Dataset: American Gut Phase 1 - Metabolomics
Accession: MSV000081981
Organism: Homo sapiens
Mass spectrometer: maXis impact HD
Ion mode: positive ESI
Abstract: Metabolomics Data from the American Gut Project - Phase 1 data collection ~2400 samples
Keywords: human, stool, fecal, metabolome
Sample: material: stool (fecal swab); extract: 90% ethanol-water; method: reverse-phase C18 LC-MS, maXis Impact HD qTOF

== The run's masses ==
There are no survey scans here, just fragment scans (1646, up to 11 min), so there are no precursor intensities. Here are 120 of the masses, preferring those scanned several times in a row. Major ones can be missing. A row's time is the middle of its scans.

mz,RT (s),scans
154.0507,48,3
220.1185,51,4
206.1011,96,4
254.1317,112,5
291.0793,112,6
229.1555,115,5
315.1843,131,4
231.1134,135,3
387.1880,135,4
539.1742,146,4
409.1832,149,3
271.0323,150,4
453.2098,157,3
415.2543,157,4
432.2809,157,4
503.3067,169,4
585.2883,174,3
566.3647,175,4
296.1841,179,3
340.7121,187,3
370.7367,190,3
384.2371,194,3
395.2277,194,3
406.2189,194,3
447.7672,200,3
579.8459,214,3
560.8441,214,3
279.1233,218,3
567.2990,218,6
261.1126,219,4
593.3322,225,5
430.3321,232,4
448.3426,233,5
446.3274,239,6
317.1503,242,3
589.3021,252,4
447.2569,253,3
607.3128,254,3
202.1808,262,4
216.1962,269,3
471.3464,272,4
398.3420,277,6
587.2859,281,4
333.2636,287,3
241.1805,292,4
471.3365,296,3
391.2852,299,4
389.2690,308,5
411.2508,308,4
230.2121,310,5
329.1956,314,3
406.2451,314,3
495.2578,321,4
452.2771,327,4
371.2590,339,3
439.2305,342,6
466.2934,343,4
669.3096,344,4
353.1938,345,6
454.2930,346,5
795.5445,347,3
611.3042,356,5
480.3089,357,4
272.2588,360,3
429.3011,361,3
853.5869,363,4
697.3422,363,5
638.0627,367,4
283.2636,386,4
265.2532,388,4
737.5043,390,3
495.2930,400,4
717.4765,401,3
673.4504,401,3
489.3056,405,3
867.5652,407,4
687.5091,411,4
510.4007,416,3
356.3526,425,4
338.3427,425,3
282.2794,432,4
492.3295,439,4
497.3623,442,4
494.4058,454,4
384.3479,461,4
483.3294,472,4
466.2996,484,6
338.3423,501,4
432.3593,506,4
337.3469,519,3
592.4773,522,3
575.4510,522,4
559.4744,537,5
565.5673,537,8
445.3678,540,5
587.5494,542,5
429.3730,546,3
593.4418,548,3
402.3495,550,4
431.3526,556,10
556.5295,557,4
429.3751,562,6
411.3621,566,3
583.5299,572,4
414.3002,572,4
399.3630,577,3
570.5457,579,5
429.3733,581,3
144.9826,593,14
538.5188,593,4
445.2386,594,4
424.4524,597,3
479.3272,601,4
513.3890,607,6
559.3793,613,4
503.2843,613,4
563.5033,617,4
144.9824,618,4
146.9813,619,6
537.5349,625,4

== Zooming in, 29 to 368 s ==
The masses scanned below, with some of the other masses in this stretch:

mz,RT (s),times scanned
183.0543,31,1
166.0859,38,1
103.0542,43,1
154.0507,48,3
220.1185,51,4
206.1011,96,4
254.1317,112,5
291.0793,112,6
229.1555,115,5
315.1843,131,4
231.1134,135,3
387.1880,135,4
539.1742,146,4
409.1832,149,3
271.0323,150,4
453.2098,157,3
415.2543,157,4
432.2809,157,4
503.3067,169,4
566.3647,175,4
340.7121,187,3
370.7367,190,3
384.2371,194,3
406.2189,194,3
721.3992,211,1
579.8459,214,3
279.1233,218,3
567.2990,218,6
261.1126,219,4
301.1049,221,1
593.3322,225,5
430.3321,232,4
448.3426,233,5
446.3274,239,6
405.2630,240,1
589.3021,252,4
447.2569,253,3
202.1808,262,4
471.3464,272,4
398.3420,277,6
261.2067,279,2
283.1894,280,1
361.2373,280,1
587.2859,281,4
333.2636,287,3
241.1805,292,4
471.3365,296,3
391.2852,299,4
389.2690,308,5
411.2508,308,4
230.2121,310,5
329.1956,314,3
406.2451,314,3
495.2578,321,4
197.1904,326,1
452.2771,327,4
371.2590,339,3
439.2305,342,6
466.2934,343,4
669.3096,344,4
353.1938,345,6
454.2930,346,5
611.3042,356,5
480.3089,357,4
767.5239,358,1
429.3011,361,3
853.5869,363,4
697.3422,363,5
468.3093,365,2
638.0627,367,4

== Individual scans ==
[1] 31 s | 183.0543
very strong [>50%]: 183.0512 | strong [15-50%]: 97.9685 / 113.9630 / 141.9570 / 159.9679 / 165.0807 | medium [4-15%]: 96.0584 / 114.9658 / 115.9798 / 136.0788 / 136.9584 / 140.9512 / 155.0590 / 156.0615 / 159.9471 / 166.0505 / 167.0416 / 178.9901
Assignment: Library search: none. Formula: undetermined. Mass differences fit CO to 155.0590.

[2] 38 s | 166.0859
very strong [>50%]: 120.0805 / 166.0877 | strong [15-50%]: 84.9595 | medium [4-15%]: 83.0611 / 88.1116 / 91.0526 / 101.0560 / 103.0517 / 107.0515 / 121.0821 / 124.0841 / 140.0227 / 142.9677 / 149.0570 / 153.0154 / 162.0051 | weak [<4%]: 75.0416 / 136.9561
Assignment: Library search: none. Candidate ion formulas, none certain: C9H12NO2+, score 0.29. Mass differences fit CH2O2 to 120.0805. Fragments with one fitting formula: 120.0805 C8H10N+, 88.1116 C5H14N+. Commonly read as 120.0805 (phenylalanine immonium), though other structures fit.

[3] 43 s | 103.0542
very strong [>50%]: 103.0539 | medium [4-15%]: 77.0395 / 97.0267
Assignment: The ion is C8H7+. This scan alone may not settle the call.

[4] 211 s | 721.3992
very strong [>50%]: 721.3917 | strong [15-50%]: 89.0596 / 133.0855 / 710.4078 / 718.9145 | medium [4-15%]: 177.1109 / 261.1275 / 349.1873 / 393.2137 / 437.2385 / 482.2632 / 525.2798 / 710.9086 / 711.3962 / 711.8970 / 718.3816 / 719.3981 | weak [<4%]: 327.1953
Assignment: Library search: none. Formula: undetermined. Fragments with one fitting formula: 89.0596 C4H9O2+. Commonly read as 89.0596 (polyethylene glycol unit), though other structures fit.

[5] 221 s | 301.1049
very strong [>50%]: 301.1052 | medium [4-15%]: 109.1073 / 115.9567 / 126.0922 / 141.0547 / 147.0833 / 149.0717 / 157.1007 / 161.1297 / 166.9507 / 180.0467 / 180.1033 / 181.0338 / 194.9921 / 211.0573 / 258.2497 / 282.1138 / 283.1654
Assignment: The ion is C15H18NaO5+. Another ion of the same compound would help confirm this.

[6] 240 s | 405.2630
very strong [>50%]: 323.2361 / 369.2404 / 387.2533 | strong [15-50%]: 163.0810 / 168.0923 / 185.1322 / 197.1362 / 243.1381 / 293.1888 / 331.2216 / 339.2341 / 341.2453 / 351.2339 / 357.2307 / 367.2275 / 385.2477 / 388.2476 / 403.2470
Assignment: The ion is C24H37O5+. Likely class: Steroids and steroid derivatives.
Fragment ions:
- m/z 168.0923 C13H12+•
- m/z 185.1322 C14H17+
- m/z 243.1381 C16H19O2+
- m/z 293.1888 C21H25O+
- m/z 323.2361 C23H31O+
- m/z 341.2453 C23H33O2+
- m/z 369.2404 C24H33O3+
- m/z 387.2533 C24H35O4+

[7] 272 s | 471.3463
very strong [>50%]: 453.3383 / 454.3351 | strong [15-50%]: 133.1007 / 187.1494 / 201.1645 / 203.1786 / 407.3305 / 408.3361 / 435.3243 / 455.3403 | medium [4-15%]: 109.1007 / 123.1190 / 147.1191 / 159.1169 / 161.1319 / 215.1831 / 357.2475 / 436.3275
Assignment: Ion C30H47O4+, likely [M+H]+ of C30H46O4; structure open.
Fragment ions:
- m/z 109.1007 C8H13+
- m/z 133.1007 C10H13+
- m/z 159.1169 C12H15+
- m/z 161.1319 C12H17+
- m/z 201.1645 C15H21+
- m/z 203.1786 C15H23+
- m/z 407.3305 C29H43O+
- m/z 435.3243 C30H43O2+
- m/z 453.3383 C30H45O3+

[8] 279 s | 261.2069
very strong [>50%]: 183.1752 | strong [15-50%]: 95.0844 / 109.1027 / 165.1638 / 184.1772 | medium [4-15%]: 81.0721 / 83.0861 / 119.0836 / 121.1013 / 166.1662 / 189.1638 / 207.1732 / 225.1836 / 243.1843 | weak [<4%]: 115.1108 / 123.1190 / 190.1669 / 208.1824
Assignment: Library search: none. Formula: undetermined. Fragments with one fitting formula: 83.0861 C6H11+.

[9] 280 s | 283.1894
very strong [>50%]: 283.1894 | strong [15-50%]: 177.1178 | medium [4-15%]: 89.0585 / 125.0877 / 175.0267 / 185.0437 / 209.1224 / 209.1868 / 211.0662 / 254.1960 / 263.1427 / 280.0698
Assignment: The ion is C14H28NaO4+. Another ion of the same compound would help confirm this.

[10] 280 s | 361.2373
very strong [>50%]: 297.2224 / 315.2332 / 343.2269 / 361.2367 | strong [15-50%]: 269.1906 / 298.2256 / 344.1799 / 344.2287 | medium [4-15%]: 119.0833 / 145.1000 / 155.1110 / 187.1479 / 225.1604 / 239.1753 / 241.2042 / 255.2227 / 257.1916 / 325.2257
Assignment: Ion C22H33O4+, likely [M+H]+ of C22H32O4; structure open.
Fragment ions:
- m/z 145.1000 C11H13+
- m/z 187.1479 C14H19+
- m/z 269.1906 C19H25O+
- m/z 297.2224 C21H29O+
- m/z 315.2332 C21H31O2+
- m/z 343.2269 C22H31O3+
- m/z 361.2367 C22H33O4+ (precursor)
Ranked candidates for C22H32O4 [M+H]+:
- 0.10 CC(C(=O)O)C1CCC2C3CCC4CC5CCC4(C)C3(O5)C(=O)CC12C
- 0.03 CC(=O)C1(O)CCC2C3CC=C4CC(OC=O)CCC4(C)C3CCC21C
- 0.03 CC(=O)C1(C(=O)O)CCC2C3CC=C4CC(O)CCC4(C)C3CCC21C
- 0.84 none of these

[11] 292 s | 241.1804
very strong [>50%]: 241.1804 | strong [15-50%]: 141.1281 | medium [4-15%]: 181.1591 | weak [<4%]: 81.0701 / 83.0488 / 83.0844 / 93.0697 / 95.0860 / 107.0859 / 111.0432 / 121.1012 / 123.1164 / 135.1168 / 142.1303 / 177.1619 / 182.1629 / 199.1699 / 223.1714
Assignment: The ion is C14H25O3+.
Fragment ions:
- m/z 81.0701 C6H9+
- m/z 83.0488 C5H7O+
- m/z 93.0697 C7H9+
- m/z 95.0860 C7H11+
- m/z 107.0859 C8H11+
- m/z 111.0432 C6H7O2+
- m/z 121.1012 C9H13+
- m/z 123.1164 C9H15+
- m/z 141.1281 C9H17O+
- m/z 181.1591 C12H21O+
- m/z 199.1699 C12H23O2+
- m/z 241.1804 C14H25O3+ (precursor)

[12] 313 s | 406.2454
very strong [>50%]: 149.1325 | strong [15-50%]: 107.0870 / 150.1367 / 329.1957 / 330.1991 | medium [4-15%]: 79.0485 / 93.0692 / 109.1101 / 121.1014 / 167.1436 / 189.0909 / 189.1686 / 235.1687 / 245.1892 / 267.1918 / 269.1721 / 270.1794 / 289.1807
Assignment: Ion C19H36NO8+, likely [M+NH4]+ of C19H32O8; structure open. Likely class: Carboxylic acids and derivatives.
Fragment ions:
- m/z 93.0692 C7H9+
- m/z 121.1014 C9H13+
- m/z 149.1325 C11H17+
- m/z 167.1436 C11H19O+
- m/z 189.0909 C12H13O2+
- m/z 245.1892 C17H25O+
- m/z 289.1807 C18H25O3+
- m/z 329.1957 C17H29O6+

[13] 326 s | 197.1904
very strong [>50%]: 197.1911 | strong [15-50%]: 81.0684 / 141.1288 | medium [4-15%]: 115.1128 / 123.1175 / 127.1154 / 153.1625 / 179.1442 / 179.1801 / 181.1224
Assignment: Tentative composition C13H25O+.

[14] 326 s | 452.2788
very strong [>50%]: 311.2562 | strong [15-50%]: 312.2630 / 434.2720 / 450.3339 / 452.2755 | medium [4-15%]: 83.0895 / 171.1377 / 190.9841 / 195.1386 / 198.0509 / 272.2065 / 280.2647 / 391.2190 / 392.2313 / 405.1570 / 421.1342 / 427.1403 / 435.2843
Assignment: lysophosphatidylethanolamine; LPE 16:1; C21H42NO7P; [M+H]+.
Fragment ions:
- m/z 171.1377 C10H19O2+
- m/z 195.1386 C12H19O2+
- m/z 311.2562 C19H35O3+
- m/z 452.2755 C21H43NO7P+ (precursor)

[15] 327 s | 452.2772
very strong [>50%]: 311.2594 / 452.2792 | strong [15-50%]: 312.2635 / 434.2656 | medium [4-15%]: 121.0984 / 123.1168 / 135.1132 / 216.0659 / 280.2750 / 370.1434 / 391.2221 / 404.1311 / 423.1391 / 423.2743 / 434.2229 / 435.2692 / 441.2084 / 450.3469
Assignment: Lipid: LPE 16:1 (C21H42NO7P, [M+H]+). Double-bond position and branching are not determined.
Fragment ions:
- m/z 123.1168 C9H15+
- m/z 311.2594 C19H35O3+
- m/z 391.2221 C19H36O6P+
- m/z 434.2656 C21H41NO6P+
- m/z 452.2792 C21H43NO7P+ (precursor)

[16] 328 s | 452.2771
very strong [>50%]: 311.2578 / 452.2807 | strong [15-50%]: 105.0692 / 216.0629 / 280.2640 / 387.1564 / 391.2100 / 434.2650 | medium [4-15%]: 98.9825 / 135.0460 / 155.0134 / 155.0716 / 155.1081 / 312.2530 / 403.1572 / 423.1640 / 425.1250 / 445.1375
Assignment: [M+H]+ of LPE 16:1, C21H42NO7P (rule-based lipid annotation).
Fragment ions:
- m/z 105.0692 C8H9+
- m/z 216.0629 C5H15NO6P+
- m/z 280.2640 C18H34NO+
- m/z 311.2578 C19H35O3+
- m/z 312.2530 C18H34NO3+
- m/z 434.2650 C21H41NO6P+
- m/z 452.2807 C21H43NO7P+ (precursor)

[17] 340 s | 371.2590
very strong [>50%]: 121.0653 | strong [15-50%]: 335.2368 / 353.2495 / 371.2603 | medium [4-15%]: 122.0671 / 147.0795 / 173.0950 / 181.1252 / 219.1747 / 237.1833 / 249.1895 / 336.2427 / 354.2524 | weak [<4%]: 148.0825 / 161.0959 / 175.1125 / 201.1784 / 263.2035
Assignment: The ion is C24H35O3+. Likely class: Steroids and steroid derivatives.
Fragment ions:
- m/z 121.0653 C8H9O+
- m/z 147.0795 C10H11O+
- m/z 173.0950 C12H13O+
- m/z 219.1747 C15H23O+
- m/z 237.1833 C15H25O2+
- m/z 335.2368 C24H31O+
- m/z 371.2603 C24H35O3+ (precursor)

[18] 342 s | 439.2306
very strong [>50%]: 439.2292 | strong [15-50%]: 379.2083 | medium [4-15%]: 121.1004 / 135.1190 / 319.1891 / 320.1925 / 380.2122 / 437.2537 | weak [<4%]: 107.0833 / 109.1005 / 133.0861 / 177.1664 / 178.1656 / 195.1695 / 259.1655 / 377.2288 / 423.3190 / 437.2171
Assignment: Ion C21H36NaO8+, likely [M+Na]+ of C21H36O8; structure open. Likely class: Carboxylic acids and derivatives.
Fragment ions:
- m/z 109.1005 C8H13+
- m/z 121.1004 C9H13+
- m/z 133.0861 C6H13O3+
- m/z 259.1655 C15H24NaO2+
- m/z 377.2288 C20H34NaO5+
- m/z 379.2083 C19H32NaO6+
- m/z 439.2292 C21H36NaO8+ (precursor)

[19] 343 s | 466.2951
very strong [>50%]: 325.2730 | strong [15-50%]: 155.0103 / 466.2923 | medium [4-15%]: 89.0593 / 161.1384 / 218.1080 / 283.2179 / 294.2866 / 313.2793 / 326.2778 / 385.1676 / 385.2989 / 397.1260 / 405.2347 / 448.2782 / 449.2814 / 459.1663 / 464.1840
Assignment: [M+H]+ of LPE 17:1, C22H44NO7P (rule-based lipid annotation). Double-bond position and branching are not determined.
Fragment ions:
- m/z 89.0593 C4H9O2+
- m/z 155.0103 C3H8O5P+
- m/z 325.2730 C20H37O3+
- m/z 466.2923 C22H45NO7P+ (precursor)

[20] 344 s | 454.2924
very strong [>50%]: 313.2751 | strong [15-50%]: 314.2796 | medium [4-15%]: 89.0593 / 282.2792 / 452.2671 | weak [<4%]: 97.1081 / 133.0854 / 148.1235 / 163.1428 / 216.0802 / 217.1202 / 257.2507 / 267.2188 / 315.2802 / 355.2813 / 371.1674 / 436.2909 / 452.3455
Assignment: lysophosphatidylethanolamine; LPE 16:0; C21H44NO7P; [M+H]+. Branching and the place of the chain on the backbone are not determined.
Fragment ions:
- m/z 89.0593 C4H9O2+
- m/z 282.2792 C18H36NO+

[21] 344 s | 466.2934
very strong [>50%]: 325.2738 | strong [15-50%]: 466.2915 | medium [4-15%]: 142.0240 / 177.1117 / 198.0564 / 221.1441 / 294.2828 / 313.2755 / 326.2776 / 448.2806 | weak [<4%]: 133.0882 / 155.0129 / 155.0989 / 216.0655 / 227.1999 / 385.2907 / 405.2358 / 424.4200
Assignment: [M+H]+ of LPE 17:1, C22H44NO7P (rule-based lipid annotation).
Fragment ions:
- m/z 177.1117 C8H17O4+
- m/z 325.2738 C20H37O3+
- m/z 448.2806 C22H43NO6P+
- m/z 466.2915 C22H45NO7P+ (precursor)

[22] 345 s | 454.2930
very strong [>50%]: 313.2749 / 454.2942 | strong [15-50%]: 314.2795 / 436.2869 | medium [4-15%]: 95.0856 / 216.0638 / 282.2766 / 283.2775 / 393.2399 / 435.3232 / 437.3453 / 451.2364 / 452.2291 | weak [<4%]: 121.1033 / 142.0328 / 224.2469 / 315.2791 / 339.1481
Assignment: [M+H]+ of LPE 16:0, C21H44NO7P (rule-based lipid annotation). Branching and the place of the chain on the backbone are not determined.
Fragment ions:
- m/z 95.0856 C7H11+
- m/z 313.2749 C19H37O3+
- m/z 393.2399 C19H38O6P+
- m/z 454.2942 C21H45NO7P+ (precursor)

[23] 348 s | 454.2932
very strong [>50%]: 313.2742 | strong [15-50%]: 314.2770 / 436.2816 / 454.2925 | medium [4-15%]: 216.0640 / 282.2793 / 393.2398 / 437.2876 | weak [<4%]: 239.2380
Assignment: Level 3: LPE 16:0 | C21H44NO7P | [M+H]+.
Fragment ions:
- m/z 282.2793 C18H36NO+
- m/z 313.2742 C19H37O3+
- m/z 393.2398 C19H38O6P+
- m/z 436.2816 C21H43NO6P+
- m/z 454.2925 C21H45NO7P+ (precursor)

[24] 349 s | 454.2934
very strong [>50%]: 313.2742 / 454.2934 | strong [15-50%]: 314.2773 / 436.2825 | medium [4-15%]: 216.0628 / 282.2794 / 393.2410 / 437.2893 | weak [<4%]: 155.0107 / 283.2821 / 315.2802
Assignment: LPE 16:0, C21H44NO7P, [M+H]+; lysophosphatidylethanolamine by its class-specific fragments. The spectrum gives chain length, not branching or attachment site.
Fragment ions:
- m/z 216.0628 C5H15NO6P+
- m/z 282.2794 C18H36NO+
- m/z 313.2742 C19H37O3+
- m/z 393.2410 C19H38O6P+
- m/z 436.2825 C21H43NO6P+
- m/z 454.2934 C21H45NO7P+ (precursor)

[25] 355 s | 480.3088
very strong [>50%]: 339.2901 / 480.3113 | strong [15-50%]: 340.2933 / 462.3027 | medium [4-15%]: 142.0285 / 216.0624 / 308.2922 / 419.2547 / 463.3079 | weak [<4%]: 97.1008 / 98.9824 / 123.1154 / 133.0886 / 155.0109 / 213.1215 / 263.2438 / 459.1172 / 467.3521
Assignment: Fragments are those of a lysophosphatidylethanolamine. Mass fits LPE 18:1, C23H46NO7P, as [M+H]+.
Fragment ions:
- m/z 216.0624 C5H15NO6P+
- m/z 339.2901 C21H39O3+
- m/z 419.2547 C21H40O6P+
- m/z 480.3113 C23H47NO7P+ (precursor)

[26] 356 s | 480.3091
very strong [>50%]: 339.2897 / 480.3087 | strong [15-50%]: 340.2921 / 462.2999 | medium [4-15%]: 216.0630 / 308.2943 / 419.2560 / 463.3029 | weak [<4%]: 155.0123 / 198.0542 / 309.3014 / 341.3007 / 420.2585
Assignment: LPE 18:1, C23H46NO7P, [M+H]+; lysophosphatidylethanolamine by its class-specific fragments.
Fragment ions:
- m/z 216.0630 C5H15NO6P+
- m/z 308.2943 C20H38NO+
- m/z 339.2897 C21H39O3+
- m/z 419.2560 C21H40O6P+
- m/z 480.3087 C23H47NO7P+ (precursor)

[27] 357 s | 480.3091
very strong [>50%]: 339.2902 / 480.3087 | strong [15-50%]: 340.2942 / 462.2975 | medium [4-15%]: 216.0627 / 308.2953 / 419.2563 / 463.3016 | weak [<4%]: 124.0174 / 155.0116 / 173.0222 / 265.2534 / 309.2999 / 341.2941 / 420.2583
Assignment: Level 3: LPE 18:1 | C23H46NO7P | [M+H]+.
Fragment ions:
- m/z 216.0627 C5H15NO6P+
- m/z 308.2953 C20H38NO+
- m/z 339.2902 C21H39O3+
- m/z 419.2563 C21H40O6P+
- m/z 462.2975 C23H45NO6P+
- m/z 480.3087 C23H47NO7P+ (precursor)

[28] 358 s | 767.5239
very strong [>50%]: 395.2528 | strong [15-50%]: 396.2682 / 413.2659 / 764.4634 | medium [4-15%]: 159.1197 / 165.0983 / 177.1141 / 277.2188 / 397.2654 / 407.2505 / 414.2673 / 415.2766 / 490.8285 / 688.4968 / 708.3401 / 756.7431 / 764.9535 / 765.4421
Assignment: Tentative composition C48H72NaO6+. This scan alone may not settle the call.
Fragment ions:
- m/z 395.2528 C24H36NaO3+

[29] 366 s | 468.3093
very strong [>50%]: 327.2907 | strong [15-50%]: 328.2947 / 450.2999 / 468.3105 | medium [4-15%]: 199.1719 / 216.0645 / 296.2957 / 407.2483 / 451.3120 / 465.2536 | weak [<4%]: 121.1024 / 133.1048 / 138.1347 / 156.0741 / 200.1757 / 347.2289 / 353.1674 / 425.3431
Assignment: Level 3: LPE 17:0 | C22H46NO7P | [M+H]+.
Fragment ions:
- m/z 296.2957 C19H38NO+
- m/z 327.2907 C20H39O3+
- m/z 468.3105 C22H47NO7P+ (precursor)

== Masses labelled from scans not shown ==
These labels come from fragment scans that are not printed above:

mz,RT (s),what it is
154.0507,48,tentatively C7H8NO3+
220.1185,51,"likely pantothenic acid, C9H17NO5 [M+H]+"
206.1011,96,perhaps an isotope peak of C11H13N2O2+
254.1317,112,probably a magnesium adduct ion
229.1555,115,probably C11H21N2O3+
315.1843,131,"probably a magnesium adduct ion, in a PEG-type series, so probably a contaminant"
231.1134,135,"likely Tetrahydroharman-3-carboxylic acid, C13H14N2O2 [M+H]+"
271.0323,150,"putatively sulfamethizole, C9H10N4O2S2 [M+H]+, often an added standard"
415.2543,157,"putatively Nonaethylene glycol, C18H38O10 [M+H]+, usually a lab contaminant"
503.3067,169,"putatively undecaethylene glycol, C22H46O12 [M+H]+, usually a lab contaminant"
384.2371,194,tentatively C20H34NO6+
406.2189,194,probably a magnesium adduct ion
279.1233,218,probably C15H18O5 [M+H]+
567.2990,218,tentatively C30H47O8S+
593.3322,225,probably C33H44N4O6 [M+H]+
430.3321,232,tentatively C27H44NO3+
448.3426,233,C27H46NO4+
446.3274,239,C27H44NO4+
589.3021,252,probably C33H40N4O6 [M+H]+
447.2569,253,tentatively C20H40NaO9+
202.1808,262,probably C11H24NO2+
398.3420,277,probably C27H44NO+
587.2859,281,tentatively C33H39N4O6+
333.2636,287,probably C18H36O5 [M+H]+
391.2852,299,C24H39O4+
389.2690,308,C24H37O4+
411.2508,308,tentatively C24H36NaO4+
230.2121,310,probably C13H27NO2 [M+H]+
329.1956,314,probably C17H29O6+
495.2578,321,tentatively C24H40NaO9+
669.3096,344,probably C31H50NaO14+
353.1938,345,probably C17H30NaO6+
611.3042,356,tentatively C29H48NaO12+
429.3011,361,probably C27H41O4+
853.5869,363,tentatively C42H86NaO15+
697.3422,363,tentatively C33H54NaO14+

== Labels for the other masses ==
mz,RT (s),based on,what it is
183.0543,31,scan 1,not assigned
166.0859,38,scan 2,not assigned
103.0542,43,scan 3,probably C8H7+
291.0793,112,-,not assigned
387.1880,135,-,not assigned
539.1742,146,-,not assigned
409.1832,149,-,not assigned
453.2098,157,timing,"probably [M+K]+ of the molecule that gives 415.2543 (putatively Nonaethylene glycol), usually a lab contaminant"
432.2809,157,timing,"probably [M+NH4]+ of the molecule that gives 415.2543 (putatively Nonaethylene glycol), usually a lab contaminant"
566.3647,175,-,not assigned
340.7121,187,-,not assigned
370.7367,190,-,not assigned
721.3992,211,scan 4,not assigned
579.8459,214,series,"likely an ethoxylated polymer, in a series 44.026 Da apart in neutral mass"
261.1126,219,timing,probably [M+H-H2O]+ of the molecule that gives 279.1233 (C15H18O5)
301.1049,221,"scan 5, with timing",probably [M+Na]+ of the molecule that gives 279.1233 (C15H18O5)
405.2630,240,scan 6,C24H37O5+
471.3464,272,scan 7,probably C30H46O4 [M+H]+
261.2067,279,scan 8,not assigned
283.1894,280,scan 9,probably C14H28NaO4+
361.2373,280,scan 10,probably C22H32O4 [M+H]+
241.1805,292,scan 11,C14H25O3+
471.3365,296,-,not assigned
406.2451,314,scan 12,probably C19H32O8 [M+NH4]+
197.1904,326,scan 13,tentatively C13H25O+
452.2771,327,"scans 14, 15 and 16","LPE 16:1, C21H42NO7P [M+H]+"
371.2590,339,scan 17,C24H35O3+
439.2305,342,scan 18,probably C21H36O8 [M+Na]+
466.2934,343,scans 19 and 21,"LPE 17:1, C22H44NO7P [M+H]+"
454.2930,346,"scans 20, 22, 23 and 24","LPE 16:0, C21H44NO7P [M+H]+"
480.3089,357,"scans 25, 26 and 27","LPE 18:1, C23H46NO7P [M+H]+"
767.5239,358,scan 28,tentatively C48H72NaO6+
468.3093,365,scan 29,"LPE 17:0, C22H46NO7P [M+H]+"
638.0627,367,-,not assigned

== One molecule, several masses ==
- At 157 s, 3 masses probably come from one molecule, putatively Nonaethylene glycol (C18H38O10), usually a lab contaminant: 415.2543 [M+H]+, 432.2809 [M+NH4]+ and 453.2098 [M+K]+.
- At 218 s, 3 masses probably come from one molecule, C15H18O5: 279.1233 [M+H]+, 301.1049 [M+Na]+ and 261.1126 [M+H-H2O]+.